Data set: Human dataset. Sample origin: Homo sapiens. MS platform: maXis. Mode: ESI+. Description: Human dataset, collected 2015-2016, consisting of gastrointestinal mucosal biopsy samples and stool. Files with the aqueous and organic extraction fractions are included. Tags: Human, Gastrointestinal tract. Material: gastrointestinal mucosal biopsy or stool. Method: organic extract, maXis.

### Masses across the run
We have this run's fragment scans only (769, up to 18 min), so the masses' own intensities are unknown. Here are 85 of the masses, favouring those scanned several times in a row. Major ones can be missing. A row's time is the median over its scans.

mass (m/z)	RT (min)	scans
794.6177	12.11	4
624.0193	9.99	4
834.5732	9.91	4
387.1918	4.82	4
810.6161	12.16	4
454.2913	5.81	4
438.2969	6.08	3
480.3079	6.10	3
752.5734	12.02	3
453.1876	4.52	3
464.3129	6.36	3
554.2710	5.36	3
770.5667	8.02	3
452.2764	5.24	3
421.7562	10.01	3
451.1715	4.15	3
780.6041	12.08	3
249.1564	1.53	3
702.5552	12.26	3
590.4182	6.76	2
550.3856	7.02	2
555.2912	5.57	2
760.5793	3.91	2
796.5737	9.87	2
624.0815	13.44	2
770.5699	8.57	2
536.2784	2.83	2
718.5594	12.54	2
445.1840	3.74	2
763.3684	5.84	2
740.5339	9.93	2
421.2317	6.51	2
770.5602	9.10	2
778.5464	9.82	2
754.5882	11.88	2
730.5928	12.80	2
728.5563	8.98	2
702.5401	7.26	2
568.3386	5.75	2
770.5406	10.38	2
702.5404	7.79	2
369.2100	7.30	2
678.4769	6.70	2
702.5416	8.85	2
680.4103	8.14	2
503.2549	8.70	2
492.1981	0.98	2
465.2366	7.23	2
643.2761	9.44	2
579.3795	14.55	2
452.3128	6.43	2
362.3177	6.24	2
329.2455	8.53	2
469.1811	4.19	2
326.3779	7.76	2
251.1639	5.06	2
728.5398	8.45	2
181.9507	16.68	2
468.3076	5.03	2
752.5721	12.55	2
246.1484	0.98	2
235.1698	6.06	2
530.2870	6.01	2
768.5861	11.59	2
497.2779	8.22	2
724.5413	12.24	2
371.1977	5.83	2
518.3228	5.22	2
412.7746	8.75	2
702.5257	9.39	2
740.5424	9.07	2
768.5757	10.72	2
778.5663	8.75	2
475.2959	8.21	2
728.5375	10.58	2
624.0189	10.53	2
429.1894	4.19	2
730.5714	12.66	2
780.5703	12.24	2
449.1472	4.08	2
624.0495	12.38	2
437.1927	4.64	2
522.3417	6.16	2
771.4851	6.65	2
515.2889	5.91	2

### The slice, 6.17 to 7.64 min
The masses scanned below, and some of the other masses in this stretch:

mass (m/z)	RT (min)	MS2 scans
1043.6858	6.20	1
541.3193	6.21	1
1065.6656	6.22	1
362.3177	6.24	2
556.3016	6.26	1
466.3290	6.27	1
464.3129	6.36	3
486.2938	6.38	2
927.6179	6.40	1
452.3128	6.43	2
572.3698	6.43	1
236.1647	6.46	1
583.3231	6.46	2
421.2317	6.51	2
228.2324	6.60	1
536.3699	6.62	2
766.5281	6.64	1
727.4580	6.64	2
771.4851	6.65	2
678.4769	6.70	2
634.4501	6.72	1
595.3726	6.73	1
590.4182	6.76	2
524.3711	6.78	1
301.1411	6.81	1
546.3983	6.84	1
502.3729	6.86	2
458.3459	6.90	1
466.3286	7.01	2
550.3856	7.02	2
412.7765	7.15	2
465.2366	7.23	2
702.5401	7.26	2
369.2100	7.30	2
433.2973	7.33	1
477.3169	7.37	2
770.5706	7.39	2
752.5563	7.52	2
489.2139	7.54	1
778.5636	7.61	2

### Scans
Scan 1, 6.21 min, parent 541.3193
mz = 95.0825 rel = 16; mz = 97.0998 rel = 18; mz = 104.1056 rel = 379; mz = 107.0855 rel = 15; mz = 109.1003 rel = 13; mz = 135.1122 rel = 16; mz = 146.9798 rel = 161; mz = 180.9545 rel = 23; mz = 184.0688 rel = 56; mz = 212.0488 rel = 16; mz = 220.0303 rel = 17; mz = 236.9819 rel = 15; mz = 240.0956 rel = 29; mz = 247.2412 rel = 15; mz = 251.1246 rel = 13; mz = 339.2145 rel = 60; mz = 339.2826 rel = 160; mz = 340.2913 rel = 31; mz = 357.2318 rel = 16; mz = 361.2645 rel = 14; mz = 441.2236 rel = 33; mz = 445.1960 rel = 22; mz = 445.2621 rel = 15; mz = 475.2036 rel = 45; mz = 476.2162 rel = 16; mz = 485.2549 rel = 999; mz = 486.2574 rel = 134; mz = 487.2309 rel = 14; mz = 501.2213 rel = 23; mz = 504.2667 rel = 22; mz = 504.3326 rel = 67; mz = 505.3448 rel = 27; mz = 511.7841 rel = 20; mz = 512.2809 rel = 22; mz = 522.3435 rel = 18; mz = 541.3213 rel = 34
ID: Mass differences fit C4H8 to 485.2549. By mass alone: 104.1056 C5H14NO+. Commonly read as 104.1056 (choline), though other structures fit. No formula scored well. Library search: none.

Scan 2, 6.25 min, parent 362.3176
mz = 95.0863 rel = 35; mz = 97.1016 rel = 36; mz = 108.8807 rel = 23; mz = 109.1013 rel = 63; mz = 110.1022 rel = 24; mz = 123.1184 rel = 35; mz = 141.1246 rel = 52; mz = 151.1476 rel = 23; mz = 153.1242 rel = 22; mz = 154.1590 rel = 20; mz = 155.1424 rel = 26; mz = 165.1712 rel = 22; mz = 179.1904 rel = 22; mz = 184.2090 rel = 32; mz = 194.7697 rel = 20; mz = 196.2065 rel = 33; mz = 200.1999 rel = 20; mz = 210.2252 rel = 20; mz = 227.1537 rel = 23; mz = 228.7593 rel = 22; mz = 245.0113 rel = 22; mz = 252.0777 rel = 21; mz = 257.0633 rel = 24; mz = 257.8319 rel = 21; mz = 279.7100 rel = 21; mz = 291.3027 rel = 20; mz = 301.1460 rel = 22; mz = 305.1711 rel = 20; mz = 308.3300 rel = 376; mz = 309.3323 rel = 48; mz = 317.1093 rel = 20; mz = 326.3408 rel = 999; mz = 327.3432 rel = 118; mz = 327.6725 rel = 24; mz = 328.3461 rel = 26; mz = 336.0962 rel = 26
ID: Mass differences fit HCl to 326.3408. Tentative composition C21H45ClNO+. Estimated probability 0.59.

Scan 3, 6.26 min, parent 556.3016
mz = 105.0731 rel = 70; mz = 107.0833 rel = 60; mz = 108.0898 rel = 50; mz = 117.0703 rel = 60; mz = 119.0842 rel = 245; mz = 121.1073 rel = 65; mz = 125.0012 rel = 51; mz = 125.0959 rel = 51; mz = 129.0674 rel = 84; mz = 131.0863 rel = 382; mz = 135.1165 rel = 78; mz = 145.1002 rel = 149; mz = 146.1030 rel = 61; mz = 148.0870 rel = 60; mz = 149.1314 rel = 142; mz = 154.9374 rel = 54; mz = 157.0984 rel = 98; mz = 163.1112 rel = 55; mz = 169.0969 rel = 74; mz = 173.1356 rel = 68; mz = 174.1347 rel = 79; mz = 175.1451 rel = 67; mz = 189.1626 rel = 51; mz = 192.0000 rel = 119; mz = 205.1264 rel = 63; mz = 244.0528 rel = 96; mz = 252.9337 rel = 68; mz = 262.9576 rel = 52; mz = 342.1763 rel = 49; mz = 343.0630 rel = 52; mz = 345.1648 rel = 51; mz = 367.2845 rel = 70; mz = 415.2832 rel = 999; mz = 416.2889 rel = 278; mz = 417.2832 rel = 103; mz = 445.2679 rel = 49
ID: Mass differences fit C2H8NO4P to 415.2832. Tentative composition C28H47NO8P+. Estimated probability 0.83. Likely class: Glycerophospholipids.

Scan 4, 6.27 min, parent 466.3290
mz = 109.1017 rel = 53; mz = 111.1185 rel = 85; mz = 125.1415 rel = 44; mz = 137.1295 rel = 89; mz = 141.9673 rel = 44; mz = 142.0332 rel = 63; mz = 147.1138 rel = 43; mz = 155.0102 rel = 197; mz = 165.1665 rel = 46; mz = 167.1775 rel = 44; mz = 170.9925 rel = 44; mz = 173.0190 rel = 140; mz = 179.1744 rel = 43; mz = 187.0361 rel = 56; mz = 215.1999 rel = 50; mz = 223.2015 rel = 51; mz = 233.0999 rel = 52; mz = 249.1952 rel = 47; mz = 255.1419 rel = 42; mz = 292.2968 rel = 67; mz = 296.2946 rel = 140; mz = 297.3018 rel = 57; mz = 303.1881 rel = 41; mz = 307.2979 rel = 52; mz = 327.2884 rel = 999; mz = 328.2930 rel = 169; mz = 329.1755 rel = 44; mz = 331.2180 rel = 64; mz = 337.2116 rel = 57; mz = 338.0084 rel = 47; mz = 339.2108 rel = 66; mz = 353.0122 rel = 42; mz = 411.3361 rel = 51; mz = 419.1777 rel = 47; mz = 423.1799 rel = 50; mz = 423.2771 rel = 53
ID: Tentative composition C23H49NO6P+. Estimated probability 0.87.

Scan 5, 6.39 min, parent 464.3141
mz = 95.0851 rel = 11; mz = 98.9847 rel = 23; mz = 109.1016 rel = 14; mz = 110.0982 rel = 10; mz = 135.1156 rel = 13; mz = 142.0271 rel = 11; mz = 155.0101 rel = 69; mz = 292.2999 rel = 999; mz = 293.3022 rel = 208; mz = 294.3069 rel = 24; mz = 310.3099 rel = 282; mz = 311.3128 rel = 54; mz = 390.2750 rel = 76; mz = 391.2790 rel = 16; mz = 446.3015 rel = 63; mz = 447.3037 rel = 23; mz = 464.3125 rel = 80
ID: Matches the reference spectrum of LPE O-18:2: C23H46NO6P, ion [M+H]+. The chain is known only by its carbons and double bonds. (ether lysophosphatidylethanolamine)

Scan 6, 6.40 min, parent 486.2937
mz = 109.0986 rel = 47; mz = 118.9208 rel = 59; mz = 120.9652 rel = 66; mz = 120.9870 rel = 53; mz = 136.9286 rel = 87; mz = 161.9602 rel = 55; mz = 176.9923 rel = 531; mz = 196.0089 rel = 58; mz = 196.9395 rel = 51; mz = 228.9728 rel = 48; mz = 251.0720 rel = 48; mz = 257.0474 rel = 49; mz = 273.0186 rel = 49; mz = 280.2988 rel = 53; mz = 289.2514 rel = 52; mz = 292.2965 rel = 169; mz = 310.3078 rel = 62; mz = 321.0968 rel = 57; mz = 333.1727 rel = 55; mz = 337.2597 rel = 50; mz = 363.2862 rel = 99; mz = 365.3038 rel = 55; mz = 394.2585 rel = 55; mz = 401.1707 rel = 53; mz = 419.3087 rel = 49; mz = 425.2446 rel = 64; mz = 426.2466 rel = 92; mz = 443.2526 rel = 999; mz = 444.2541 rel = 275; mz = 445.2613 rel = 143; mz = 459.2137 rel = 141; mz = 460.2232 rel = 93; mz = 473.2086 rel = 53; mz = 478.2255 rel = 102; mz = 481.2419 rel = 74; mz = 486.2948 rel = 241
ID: Elutes with scan 5, and the two masses fit one molecule, C23H46NO6P, as [M+H]+ there and [M+Na]+ here. Tentatively the lipid LPE O-18:2 (C23H46NO6P, [M+Na]+). Estimated probability 0.60.

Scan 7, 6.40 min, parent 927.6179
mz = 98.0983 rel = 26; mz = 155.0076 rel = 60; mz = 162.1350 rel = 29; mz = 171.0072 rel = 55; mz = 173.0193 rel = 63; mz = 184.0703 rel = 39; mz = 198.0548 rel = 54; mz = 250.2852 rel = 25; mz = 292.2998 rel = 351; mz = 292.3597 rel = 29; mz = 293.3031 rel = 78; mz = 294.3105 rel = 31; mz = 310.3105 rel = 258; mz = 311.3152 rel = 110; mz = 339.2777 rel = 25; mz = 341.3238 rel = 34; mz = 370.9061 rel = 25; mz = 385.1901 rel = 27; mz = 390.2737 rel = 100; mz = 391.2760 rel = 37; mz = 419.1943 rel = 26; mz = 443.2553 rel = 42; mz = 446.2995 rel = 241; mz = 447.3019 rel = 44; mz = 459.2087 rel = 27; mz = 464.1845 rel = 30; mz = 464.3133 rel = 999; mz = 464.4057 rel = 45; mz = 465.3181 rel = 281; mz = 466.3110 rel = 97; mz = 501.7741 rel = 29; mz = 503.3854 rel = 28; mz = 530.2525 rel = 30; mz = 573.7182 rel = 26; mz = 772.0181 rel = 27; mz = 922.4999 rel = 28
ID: Elutes with scan 5, and together they fit one molecule, C23H46NO6P, as [M+H]+ there and [2M+H]+ here. So this ion is probably C46H93N2O12P2+.

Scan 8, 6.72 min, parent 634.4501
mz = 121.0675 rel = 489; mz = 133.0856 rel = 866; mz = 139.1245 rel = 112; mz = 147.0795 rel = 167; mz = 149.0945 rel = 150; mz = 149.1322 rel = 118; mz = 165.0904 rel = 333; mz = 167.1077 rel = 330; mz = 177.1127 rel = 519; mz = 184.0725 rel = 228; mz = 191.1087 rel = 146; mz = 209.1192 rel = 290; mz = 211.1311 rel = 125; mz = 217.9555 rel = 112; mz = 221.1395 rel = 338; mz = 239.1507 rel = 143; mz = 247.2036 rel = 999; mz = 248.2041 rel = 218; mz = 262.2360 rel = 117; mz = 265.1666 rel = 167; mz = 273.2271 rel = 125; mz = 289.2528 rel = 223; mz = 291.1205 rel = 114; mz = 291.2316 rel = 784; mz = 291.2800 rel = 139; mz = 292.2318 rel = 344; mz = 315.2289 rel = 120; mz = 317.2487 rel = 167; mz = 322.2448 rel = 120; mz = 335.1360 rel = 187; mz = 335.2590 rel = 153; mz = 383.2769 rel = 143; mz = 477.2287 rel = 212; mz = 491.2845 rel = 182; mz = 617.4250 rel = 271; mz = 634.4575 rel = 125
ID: The ion is C33H64NO10+. Estimated probability 1.00. Likely class: Phenol ethers.

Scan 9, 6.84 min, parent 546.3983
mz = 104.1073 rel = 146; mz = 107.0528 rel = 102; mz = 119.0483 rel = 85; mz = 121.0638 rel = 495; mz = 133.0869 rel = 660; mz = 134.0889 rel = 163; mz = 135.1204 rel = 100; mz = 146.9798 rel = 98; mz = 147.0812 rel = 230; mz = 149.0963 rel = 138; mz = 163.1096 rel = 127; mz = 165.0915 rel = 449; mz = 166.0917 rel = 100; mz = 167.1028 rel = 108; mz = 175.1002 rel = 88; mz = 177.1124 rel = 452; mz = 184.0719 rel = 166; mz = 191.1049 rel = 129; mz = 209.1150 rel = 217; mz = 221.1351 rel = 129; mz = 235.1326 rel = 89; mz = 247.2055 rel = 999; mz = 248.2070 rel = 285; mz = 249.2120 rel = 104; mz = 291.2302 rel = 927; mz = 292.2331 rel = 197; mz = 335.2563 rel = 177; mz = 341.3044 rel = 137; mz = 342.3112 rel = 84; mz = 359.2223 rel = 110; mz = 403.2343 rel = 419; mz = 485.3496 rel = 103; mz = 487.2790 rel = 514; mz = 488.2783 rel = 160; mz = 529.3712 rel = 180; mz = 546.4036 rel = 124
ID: The ion is C29H56NO8+. Estimated probability 0.95.

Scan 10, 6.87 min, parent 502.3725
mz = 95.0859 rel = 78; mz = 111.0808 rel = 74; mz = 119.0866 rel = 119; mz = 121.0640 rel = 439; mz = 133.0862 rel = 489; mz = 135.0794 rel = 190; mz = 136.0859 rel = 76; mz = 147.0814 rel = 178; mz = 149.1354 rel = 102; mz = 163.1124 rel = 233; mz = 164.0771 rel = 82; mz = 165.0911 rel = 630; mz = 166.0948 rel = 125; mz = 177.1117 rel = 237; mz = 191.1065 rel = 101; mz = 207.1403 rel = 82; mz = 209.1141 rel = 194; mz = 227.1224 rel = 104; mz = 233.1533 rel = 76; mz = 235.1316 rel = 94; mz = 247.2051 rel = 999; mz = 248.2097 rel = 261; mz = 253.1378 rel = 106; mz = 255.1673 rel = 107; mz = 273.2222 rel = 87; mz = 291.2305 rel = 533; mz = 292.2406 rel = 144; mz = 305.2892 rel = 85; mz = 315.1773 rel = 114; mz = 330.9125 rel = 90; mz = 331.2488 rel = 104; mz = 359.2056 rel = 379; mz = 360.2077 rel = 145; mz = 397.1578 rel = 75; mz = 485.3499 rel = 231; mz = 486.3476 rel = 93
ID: Likely formula C27H48O7 ([M+NH4]+, ion C27H52NO7+). Estimated probability 0.93. Likely class: Benzene and substituted derivatives.
Ranked candidates for C27H48O7 [M+NH4]+:
  CCCCCCC(C)(C)c1ccc(OCCOCCOCCOCCOCCOCCO)cc1: 0.24
  CCCCCCCCCc1ccc(OCCOCCOCCOCCOCCOCCO)cc1: 0.22
  CCCCCCCCCc1ccccc1OCCOCCOCCOCCOCCOCCO: 0.04
  something else: 0.50

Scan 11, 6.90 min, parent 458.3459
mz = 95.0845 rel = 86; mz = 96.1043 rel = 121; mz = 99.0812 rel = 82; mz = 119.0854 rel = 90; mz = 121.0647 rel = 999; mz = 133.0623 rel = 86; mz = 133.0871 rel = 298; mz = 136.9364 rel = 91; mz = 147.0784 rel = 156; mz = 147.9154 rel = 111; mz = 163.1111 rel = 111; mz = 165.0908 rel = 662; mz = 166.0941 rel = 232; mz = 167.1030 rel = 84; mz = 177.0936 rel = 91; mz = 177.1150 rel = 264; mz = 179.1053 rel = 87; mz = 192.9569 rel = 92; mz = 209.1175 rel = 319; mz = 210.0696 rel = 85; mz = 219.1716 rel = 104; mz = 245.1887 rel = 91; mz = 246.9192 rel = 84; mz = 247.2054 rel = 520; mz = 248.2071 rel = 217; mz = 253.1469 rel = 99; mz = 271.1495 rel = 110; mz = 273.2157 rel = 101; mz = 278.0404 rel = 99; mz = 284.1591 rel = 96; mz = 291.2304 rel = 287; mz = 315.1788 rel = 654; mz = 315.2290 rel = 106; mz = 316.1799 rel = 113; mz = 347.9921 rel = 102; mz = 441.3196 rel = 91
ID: The ion is C25H48NO6+. Estimated probability 0.99.

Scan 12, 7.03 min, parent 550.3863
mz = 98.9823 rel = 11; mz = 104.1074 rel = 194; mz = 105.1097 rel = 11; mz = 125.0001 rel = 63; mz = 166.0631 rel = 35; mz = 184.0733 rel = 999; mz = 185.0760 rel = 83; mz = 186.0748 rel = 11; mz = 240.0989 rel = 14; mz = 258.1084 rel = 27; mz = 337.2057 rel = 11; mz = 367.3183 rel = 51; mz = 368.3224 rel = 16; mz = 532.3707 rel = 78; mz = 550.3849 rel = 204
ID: Level 3: LPC 20:1 | C28H56NO7P | [M+H]+.

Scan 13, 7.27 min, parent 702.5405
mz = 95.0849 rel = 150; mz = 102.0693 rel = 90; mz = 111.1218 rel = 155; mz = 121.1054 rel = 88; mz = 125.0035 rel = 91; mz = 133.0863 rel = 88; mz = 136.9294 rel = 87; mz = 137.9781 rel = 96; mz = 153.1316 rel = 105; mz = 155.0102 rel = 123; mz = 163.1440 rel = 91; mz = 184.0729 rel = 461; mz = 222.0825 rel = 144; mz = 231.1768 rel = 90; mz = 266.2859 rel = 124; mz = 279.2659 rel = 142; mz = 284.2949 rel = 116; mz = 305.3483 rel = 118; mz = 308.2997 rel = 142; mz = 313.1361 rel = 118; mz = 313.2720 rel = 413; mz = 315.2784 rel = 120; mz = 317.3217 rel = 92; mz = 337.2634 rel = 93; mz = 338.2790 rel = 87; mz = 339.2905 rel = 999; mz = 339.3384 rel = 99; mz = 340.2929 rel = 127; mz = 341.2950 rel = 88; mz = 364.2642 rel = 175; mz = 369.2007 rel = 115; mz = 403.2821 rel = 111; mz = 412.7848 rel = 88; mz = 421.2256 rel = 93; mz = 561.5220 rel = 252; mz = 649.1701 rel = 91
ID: The ion is C39H77NO7P+. Estimated probability 0.97. Likely class: Glycerophospholipids.

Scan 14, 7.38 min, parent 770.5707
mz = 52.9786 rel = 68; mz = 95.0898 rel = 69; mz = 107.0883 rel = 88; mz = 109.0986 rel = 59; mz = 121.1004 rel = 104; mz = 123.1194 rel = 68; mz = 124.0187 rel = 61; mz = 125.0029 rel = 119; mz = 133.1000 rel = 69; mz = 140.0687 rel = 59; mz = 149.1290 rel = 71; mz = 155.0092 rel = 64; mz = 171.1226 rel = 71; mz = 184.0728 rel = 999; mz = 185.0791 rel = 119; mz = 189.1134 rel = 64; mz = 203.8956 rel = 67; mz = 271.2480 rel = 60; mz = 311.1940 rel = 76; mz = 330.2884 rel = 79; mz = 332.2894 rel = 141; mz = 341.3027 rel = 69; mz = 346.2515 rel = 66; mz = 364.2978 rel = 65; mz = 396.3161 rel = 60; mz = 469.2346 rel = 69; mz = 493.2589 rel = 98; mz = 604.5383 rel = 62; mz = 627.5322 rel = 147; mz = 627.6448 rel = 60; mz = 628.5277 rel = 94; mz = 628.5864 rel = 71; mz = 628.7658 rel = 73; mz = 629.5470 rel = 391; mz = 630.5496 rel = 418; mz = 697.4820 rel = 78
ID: The ion is C43H81NO8P+. Estimated probability 0.94. Likely class: Glycerophospholipids.

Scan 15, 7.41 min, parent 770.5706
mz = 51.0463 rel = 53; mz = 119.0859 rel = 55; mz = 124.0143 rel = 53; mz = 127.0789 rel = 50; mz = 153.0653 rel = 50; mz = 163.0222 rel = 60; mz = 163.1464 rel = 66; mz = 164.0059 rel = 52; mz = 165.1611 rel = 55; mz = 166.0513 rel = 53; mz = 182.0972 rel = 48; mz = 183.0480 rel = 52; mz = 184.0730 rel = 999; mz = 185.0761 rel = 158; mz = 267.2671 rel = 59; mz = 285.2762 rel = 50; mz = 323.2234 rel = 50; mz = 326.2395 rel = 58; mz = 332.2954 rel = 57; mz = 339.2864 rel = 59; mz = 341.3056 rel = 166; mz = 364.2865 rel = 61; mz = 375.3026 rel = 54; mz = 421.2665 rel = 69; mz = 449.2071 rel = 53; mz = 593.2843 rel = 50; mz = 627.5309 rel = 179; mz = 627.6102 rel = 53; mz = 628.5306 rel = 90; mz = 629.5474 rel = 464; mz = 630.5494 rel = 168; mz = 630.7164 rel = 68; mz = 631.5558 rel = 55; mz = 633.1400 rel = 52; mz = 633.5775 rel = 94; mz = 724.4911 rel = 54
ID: Mass differences fit C2H8NO4P to 629.5474. Tentative composition C43H81NO8P+. Estimated probability 0.87. Likely class: Glycerophospholipids.

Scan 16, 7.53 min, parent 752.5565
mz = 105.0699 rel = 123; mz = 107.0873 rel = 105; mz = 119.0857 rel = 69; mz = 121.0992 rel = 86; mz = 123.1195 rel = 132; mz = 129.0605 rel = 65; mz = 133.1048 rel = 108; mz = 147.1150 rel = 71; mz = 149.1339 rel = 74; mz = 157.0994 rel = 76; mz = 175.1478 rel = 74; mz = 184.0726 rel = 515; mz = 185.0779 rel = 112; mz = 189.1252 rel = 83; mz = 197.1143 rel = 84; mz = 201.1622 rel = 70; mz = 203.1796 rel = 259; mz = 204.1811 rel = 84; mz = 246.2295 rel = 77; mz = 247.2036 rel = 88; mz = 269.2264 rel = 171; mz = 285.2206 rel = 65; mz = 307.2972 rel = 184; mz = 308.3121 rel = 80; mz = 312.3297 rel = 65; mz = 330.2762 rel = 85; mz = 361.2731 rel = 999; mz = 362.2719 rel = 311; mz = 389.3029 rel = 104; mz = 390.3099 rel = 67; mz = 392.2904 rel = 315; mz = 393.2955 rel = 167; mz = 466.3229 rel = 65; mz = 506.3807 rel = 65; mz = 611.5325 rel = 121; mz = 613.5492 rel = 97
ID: The ion is C43H79NO7P+. Estimated probability 0.99. Likely class: Glycerophospholipids.

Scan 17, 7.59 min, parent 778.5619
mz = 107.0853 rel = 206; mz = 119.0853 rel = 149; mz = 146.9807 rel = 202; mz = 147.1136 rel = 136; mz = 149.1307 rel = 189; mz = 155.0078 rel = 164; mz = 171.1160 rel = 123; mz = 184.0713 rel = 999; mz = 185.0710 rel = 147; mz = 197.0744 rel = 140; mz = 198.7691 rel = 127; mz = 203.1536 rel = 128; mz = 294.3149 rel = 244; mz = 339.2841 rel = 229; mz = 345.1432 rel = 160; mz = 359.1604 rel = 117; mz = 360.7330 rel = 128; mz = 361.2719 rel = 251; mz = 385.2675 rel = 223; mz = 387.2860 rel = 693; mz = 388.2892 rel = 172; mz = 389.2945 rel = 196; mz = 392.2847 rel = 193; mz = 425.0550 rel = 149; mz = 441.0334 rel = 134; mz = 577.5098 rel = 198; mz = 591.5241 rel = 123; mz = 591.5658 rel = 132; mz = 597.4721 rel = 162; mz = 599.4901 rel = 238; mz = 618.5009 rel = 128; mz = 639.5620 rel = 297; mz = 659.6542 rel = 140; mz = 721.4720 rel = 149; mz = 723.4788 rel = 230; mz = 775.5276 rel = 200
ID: By mass alone: 119.0853 C9H11+, 107.0853 C8H11+. No formula scored well. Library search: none.

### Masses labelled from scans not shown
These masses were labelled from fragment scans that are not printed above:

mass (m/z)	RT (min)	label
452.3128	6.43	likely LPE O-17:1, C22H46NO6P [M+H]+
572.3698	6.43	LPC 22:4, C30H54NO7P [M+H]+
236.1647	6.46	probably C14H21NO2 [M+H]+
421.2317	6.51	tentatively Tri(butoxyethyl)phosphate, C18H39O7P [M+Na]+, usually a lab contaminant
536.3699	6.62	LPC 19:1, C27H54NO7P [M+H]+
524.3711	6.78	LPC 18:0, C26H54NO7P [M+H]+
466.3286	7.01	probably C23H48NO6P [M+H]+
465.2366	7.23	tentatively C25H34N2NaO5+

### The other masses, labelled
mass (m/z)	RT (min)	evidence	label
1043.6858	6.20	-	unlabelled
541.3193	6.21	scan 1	unlabelled
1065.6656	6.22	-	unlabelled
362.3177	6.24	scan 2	tentatively C21H45ClNO+
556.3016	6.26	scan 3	tentatively C28H47NO8P+
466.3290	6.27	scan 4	tentatively C23H49NO6P+
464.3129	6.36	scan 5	putatively LPE O-18:2, C23H46NO6P [M+H]+
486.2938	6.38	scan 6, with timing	probably [M+Na]+ of the molecule that gives 464.3129 (putatively LPE O-18:2)
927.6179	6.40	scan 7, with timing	probably [2M+H]+ of the molecule that gives 464.3129 (putatively LPE O-18:2)
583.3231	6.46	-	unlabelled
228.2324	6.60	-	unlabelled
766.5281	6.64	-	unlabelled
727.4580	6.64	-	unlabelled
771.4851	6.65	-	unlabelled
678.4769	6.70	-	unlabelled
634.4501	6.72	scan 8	C33H64NO10+
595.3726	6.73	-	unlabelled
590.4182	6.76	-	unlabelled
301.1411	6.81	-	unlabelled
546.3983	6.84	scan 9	C29H56NO8+
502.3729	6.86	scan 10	probably C27H48O7 [M+NH4]+
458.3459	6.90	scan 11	C25H48NO6+
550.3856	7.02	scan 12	LPC 20:1, C28H56NO7P [M+H]+
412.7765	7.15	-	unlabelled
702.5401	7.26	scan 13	C39H77NO7P+
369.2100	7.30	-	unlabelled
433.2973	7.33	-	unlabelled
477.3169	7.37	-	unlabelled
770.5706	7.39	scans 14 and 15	C43H81NO8P+
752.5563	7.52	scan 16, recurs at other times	C43H79NO7P+ (perhaps background, or a peak's tail)
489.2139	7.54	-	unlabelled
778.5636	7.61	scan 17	unlabelled

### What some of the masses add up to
- At 6.36 min, 3 masses probably come from one molecule, putatively LPE O-18:2 (C23H46NO6P): 464.3129 [M+H]+, 486.2938 [M+Na]+ and 927.6179 [2M+H]+.